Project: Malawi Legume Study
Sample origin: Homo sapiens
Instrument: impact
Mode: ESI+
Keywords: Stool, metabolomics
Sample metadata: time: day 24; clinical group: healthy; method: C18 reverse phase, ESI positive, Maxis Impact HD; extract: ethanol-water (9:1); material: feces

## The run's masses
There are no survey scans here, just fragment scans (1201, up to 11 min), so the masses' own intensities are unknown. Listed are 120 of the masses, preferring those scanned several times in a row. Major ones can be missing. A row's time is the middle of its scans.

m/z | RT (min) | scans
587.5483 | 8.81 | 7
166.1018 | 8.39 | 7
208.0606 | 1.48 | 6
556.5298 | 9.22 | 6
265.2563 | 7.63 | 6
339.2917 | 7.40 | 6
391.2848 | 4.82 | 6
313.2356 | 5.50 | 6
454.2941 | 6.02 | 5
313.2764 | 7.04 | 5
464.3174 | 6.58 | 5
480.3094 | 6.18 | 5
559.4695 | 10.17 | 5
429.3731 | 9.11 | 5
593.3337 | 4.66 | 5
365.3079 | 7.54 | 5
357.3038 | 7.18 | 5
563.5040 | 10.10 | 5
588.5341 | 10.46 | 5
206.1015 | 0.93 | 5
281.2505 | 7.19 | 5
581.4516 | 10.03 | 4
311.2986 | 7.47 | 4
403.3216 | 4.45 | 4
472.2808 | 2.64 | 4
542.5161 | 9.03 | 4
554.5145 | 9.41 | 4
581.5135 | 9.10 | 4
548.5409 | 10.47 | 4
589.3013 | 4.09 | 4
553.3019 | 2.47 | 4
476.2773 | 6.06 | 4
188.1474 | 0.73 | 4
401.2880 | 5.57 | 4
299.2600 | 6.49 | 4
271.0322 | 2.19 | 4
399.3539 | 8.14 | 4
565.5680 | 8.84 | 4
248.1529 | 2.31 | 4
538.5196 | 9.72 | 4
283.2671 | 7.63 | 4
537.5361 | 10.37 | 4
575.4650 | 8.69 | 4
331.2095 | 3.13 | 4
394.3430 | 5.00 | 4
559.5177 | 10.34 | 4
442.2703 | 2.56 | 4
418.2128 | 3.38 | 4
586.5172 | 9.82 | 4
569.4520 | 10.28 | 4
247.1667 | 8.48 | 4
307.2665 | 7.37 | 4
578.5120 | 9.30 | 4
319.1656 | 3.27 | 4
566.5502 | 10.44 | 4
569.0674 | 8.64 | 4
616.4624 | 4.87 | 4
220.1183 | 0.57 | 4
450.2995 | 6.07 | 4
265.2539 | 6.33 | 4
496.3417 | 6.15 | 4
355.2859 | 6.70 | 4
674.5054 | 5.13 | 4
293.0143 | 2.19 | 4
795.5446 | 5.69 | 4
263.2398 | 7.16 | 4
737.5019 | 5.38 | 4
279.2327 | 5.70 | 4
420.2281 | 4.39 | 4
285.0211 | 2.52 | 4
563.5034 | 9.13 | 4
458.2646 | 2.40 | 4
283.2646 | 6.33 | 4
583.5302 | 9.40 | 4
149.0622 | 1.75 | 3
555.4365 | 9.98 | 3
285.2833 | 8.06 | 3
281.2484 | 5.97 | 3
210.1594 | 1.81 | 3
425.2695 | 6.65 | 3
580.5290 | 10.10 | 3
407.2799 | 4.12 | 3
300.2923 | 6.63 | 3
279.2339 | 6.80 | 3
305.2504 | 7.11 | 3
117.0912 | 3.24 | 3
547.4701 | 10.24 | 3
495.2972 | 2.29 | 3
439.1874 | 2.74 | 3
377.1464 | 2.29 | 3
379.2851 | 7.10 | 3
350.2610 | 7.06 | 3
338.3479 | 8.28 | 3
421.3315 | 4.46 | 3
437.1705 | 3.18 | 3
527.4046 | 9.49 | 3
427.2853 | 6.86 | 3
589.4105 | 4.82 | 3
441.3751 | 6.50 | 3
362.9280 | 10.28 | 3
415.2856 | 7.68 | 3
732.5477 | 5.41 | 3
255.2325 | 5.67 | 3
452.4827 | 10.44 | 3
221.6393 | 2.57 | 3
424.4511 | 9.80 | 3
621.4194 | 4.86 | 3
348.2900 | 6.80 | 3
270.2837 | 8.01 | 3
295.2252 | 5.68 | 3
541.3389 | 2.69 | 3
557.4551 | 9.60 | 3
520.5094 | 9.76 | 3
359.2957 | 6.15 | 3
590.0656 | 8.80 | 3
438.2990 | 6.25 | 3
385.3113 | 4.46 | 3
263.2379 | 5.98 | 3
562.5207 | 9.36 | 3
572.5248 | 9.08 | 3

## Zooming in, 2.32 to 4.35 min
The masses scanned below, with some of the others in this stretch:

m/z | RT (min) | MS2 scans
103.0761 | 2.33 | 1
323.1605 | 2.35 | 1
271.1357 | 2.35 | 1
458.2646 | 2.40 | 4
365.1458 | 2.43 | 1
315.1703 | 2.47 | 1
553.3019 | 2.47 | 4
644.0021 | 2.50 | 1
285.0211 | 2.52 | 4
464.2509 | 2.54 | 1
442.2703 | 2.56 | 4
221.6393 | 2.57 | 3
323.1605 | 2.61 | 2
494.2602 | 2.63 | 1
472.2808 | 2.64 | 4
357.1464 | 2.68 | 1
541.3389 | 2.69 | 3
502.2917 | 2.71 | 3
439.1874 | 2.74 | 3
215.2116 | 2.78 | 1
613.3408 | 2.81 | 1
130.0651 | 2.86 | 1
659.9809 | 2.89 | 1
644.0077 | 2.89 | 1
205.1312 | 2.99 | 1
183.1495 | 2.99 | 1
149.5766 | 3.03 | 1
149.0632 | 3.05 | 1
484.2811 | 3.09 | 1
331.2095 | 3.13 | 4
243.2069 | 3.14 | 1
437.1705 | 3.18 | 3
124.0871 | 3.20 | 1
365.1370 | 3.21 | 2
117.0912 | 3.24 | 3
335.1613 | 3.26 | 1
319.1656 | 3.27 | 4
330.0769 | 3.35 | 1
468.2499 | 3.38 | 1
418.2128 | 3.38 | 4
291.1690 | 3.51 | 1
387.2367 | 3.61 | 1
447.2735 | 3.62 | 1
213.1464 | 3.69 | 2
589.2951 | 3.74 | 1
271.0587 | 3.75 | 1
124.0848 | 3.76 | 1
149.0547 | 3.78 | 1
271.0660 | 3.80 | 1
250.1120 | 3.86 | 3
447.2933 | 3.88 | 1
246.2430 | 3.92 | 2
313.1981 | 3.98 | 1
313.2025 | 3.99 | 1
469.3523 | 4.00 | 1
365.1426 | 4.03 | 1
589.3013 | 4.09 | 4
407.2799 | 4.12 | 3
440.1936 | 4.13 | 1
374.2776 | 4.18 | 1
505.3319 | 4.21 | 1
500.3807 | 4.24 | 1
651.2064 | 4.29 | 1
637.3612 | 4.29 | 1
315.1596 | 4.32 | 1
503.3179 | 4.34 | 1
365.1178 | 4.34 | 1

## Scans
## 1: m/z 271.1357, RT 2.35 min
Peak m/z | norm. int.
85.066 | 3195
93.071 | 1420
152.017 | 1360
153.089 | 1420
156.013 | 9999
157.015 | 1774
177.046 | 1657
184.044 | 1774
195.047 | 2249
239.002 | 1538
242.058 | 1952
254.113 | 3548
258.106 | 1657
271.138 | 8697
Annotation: Small ions: 93.071 C7H9+.

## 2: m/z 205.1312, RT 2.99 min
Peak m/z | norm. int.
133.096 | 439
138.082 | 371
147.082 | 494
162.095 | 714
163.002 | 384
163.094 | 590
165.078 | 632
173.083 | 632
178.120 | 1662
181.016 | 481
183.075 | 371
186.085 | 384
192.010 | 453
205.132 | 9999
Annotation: Ion formula C10H18N2NaO+; adduct and structure open. A better scan would help confirm this.

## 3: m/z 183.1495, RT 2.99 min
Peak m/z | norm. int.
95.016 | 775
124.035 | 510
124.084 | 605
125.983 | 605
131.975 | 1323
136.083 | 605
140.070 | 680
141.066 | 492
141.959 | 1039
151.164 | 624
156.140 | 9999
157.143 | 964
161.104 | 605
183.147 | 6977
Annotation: Precursor loses HCN to 156.140. Small ions: 156.140 C9H18NO+.

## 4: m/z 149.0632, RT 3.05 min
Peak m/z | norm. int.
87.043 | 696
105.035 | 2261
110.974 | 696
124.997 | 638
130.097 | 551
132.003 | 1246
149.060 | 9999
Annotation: Small ions: 87.043 C4H7O2+.

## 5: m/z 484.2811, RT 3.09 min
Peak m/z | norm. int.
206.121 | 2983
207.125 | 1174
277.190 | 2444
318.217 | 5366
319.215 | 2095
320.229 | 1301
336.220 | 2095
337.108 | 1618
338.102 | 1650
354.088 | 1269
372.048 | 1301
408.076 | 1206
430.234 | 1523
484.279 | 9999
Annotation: Ion formula probably C27H38N3O5+. A better scan would help confirm this.

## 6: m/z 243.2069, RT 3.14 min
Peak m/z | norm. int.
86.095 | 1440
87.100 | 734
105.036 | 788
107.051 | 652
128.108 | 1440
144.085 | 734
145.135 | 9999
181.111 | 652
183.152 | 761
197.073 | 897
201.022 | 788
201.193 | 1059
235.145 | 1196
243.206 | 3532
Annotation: Ion formula probably C13H27N2O2+.
Annotated peaks:
  107.051 C7H7O+
  128.108 C7H14NO+
  145.135 C7H17N2O+ (C6H10O lost)
  243.206 C13H27N2O2+ (precursor)
Chance of each structure for C13H26N2O2 [M+H]+:
  39% N1-acetyl-N7-n-hexanoyl cadaverine, CCCCCC(=O)NCCCCCNC(C)=O
  5% N1-acetyl-N7-4''-methyl-pentoyl cadaverine, CC(=O)NCCCCCNC(=O)CCC(C)C
  56% other

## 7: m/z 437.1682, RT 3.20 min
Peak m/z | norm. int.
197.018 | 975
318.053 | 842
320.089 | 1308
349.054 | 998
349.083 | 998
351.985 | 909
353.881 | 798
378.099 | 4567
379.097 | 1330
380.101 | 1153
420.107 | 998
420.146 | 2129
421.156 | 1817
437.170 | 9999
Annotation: Ion formula probably C24H25N2O6+. A better scan would help confirm this.

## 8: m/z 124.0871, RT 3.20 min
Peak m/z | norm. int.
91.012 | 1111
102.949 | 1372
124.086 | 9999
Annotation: Ion formula probably C6H10N3+. A better scan would help confirm this.

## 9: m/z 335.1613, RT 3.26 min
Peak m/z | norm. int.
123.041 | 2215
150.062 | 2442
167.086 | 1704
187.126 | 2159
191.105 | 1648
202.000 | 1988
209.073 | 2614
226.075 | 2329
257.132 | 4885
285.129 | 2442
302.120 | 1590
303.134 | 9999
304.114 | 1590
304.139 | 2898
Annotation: Ion formula probably C17H23N2O5+. A better scan would help confirm this.

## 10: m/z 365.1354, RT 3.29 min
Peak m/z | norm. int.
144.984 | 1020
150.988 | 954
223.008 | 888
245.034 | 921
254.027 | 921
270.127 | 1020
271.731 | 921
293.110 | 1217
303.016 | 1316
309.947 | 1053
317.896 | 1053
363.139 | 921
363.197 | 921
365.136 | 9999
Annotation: Ion formula probably C20H22NaO5+. Another ion of the same compound would help confirm this.

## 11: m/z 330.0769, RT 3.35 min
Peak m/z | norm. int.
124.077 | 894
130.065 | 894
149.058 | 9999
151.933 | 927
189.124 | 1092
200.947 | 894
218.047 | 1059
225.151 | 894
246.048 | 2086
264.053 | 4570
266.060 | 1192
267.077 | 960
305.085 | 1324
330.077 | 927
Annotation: Precursor loses CH2O2 + H2O to 266.060. Small ions: 130.065 C9H8N+, 124.077 C7H10NO+.

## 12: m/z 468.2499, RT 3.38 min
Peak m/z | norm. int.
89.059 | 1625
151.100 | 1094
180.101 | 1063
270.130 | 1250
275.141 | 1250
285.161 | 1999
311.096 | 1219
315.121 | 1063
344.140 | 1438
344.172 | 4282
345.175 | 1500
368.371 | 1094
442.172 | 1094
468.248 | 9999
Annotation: Small ions: 89.059 C4H9O2+.

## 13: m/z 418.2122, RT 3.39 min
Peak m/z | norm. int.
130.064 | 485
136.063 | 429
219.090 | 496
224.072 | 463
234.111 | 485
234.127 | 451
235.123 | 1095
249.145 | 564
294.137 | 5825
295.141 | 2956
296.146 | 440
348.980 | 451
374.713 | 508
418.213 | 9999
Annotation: Ion formula probably C25H28N3O3+. A better scan would help confirm this.
Annotated peaks:
  130.064 C9H8N+
  224.072 C14H10NO2+
  234.127 C17H16N+
  235.123 C16H15N2+
  418.213 C25H28N3O3+ (precursor)

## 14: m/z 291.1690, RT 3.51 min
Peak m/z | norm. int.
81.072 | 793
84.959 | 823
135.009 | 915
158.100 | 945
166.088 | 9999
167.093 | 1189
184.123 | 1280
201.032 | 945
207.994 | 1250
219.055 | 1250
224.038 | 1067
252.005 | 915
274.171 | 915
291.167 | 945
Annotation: Ion formula probably C16H23N2O3+. A better scan would help confirm this. Some main peaks are unassigned, so the spectrum may be mixed.

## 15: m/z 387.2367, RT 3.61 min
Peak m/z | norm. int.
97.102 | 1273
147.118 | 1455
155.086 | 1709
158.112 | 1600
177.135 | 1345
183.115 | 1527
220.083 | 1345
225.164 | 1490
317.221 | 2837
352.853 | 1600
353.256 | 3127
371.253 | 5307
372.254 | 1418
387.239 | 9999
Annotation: Small ions: 155.086 C12H11+, 147.118 C11H15+, 97.102 C7H13+.

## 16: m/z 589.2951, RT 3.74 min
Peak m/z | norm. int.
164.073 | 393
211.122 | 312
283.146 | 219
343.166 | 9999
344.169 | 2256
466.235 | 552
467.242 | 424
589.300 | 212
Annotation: C33H39N4O6+; most likely C33H38N4O6 as [M+H]+. No structure assigned. The selected precursor is its M+2 isotope peak.

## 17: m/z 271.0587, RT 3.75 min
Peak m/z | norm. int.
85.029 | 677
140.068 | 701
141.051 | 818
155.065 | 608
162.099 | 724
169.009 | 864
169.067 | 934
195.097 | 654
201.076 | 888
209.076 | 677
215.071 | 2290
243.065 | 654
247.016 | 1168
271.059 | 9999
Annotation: Ion formula C15H11O5+; adduct and structure open. A better scan would help confirm this.

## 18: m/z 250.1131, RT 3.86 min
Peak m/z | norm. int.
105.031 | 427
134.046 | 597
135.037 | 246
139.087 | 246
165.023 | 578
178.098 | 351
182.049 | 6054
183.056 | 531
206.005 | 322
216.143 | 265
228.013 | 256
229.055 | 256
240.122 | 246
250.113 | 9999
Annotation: Ion formula probably C11H16N5S+. A better scan would help confirm this.
Annotated peaks:
  134.046 C5H4N5+
  165.023 C6H5N4S+ (C5H11N lost)
  182.049 C6H8N5S+ (C5H8 lost)
  250.113 C11H16N5S+ (precursor)
Chance of each structure for C11H15N5S [M+H]+:
  18% N-(3-methylbut-2-enyl)-2-methylsulfanyl-7H-purin-6-amine, CSc1nc(NCC=C(C)C)c2[nH]cnc2n1
  82% other

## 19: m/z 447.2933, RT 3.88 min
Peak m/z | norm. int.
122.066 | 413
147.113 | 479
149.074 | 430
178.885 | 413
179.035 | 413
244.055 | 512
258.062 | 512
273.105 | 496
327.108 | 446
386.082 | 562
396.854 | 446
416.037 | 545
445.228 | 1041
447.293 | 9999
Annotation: Ion formula probably C21H44NaO8+. Another ion of the same compound would help confirm this.

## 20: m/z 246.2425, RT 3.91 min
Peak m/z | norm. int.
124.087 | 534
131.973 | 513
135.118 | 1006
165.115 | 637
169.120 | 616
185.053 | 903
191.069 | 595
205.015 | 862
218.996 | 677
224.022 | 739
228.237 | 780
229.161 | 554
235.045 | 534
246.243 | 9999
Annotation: Ion formula probably C14H32NO2+. A better scan would help confirm this.

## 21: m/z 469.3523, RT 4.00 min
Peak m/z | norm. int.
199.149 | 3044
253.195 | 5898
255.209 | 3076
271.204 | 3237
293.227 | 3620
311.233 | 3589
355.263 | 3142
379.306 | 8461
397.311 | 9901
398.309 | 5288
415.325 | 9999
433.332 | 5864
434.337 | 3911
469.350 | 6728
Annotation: C27H49O6+; most likely C27H48O6 as [M+H]+. No structure assigned.

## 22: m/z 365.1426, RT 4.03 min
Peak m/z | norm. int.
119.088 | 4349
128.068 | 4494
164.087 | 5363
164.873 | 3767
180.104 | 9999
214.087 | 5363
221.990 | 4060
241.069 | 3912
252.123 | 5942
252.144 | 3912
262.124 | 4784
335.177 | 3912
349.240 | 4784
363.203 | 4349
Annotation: Unknown.

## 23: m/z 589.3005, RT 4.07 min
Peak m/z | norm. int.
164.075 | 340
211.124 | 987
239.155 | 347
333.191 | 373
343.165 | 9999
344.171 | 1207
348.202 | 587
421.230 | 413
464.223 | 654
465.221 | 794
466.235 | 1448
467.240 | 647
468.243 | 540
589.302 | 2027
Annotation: Ion formula probably C33H41N4O6+. Likely class: Tetrapyrroles and derivatives.
Annotated peaks:
  211.124 C14H15N2+
  421.230 C29H29N2O+
  465.221 C30H29N2O3+
  466.235 C26H32N3O5+
Chance of each structure for C33H40N4O6 [M+H]+:
  39% C=CC1=C(C)C(CC2=NC(=Cc3[nH]c(CC4NC(=O)C(C)=C4CC)c(C)c3CCC(=O)O)C(CCC(=O)O)=C2C)NC1=O
  61% other

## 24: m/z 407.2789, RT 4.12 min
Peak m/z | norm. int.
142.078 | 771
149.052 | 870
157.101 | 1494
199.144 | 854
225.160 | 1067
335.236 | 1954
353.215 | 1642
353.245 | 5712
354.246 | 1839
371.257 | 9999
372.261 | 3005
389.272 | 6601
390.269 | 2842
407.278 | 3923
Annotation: Ion formula C24H39O5+; adduct and structure open. A better scan would help confirm this.
Annotated peaks:
  157.101 C12H13+
  335.236 C24H31O+
  371.257 C24H35O3+ (2 H2O lost)
  389.272 C24H37O4+ (H2O lost)
  407.278 C24H39O5+ (precursor)

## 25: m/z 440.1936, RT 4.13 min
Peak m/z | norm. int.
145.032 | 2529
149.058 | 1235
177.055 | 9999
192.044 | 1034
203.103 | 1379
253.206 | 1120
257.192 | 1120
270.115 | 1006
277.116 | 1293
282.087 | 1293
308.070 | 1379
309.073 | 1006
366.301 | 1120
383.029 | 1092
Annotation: Ion formula probably C21H30NO9+. A better scan would help confirm this.
Annotated peaks:
  177.055 C10H9O3+
  257.192 C18H25O+

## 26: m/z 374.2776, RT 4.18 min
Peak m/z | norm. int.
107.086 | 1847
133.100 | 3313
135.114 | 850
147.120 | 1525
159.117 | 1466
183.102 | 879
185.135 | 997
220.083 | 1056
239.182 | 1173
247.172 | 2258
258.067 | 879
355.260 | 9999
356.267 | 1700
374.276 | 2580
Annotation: Precursor loses H2O to 356.267. Small ions: 107.086 C8H11+.

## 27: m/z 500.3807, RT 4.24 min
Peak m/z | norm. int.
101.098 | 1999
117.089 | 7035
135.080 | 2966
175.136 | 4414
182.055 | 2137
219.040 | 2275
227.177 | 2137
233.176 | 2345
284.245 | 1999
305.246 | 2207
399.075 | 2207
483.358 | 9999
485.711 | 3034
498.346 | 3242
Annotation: Precursor loses NH3 to 483.358. Small ions: 101.098 C6H13O+. Formula candidates: C28H51N3NaO3+, score 0.25.

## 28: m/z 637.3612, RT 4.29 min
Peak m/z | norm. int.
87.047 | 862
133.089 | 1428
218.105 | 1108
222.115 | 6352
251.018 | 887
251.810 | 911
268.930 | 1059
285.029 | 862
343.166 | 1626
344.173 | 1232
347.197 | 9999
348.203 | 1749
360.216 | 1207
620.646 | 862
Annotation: No confident match or formula.

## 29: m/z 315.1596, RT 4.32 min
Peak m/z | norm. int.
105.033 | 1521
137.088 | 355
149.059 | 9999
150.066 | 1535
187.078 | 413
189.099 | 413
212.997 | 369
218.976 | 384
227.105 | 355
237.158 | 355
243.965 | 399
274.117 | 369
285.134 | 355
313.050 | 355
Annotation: C19H23O4+; most likely C19H22O4 as [M+H]+. No structure assigned. A better scan would help confirm this.
Annotated peaks:
  105.033 C7H5O+
  149.059 C9H9O2+

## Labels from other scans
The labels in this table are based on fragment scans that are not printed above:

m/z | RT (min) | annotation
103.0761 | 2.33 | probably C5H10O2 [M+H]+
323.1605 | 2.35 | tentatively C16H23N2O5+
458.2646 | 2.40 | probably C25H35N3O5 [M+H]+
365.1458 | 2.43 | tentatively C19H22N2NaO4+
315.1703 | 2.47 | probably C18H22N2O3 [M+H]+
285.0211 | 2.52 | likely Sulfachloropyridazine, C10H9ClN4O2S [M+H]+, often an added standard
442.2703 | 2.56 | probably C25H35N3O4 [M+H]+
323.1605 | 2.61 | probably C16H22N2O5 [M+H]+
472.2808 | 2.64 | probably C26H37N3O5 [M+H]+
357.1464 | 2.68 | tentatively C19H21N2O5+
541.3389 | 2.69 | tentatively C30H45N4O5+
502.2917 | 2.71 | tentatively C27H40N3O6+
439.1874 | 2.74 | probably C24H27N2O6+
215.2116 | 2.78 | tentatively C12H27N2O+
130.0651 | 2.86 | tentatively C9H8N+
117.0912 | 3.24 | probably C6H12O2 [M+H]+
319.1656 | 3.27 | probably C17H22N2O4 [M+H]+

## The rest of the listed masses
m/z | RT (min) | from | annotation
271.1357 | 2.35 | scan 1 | unknown
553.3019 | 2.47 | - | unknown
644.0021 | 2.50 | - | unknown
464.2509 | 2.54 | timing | probably [M+Na]+ of the molecule that gives 442.2703 (C25H35N3O4)
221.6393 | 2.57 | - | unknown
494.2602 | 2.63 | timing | probably [M+Na]+ of the molecule that gives 472.2808 (C26H37N3O5)
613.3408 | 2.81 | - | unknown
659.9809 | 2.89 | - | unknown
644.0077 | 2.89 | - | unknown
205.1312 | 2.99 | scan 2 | probably C10H18N2NaO+
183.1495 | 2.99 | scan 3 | unknown
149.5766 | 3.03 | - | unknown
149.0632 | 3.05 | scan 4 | unknown
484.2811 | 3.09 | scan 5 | tentatively C27H38N3O5+
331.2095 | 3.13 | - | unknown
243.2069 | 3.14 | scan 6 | tentatively C13H27N2O2+
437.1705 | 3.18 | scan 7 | tentatively C24H25N2O6+
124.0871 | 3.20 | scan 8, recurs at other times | tentatively C6H10N3+ (perhaps background, or a peak's tail)
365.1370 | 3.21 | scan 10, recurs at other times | tentatively C20H22NaO5+ (perhaps background, or a peak's tail)
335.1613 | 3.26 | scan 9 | tentatively C17H23N2O5+
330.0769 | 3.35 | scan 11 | unknown
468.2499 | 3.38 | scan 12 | unknown
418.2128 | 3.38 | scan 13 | tentatively C25H28N3O3+
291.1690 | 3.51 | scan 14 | tentatively C16H23N2O3+ (the spectrum may be mixed)
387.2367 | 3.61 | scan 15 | unknown
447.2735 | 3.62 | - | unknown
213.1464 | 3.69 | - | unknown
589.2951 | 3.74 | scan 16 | perhaps an isotope peak of C33H39N4O6+
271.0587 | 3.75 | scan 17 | probably C15H11O5+
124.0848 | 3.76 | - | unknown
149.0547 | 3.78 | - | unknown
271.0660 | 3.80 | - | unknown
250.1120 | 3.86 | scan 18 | tentatively C11H16N5S+
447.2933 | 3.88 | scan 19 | tentatively C21H44NaO8+
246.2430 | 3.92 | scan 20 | tentatively C14H32NO2+
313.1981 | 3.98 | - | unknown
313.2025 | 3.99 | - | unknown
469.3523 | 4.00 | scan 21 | probably C27H48O6 [M+H]+
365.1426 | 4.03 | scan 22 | unknown
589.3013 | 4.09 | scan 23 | tentatively C33H41N4O6+
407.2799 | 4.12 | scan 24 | probably C24H39O5+
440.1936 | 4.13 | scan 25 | tentatively C21H30NO9+
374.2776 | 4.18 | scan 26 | unknown
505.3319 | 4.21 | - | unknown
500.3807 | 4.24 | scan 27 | unknown
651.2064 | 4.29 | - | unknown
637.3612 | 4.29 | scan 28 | unknown
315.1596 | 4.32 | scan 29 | probably C19H22O4 [M+H]+
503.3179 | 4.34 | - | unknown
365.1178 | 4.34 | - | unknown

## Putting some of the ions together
- At 2.56 min, 2 masses probably come from one molecule, C25H35N3O4: 442.2703 [M+H]+ and 464.2509 [M+Na]+.
- At 2.64 min, 2 masses probably come from one molecule, C26H37N3O5: 472.2808 [M+H]+ and 494.2602 [M+Na]+.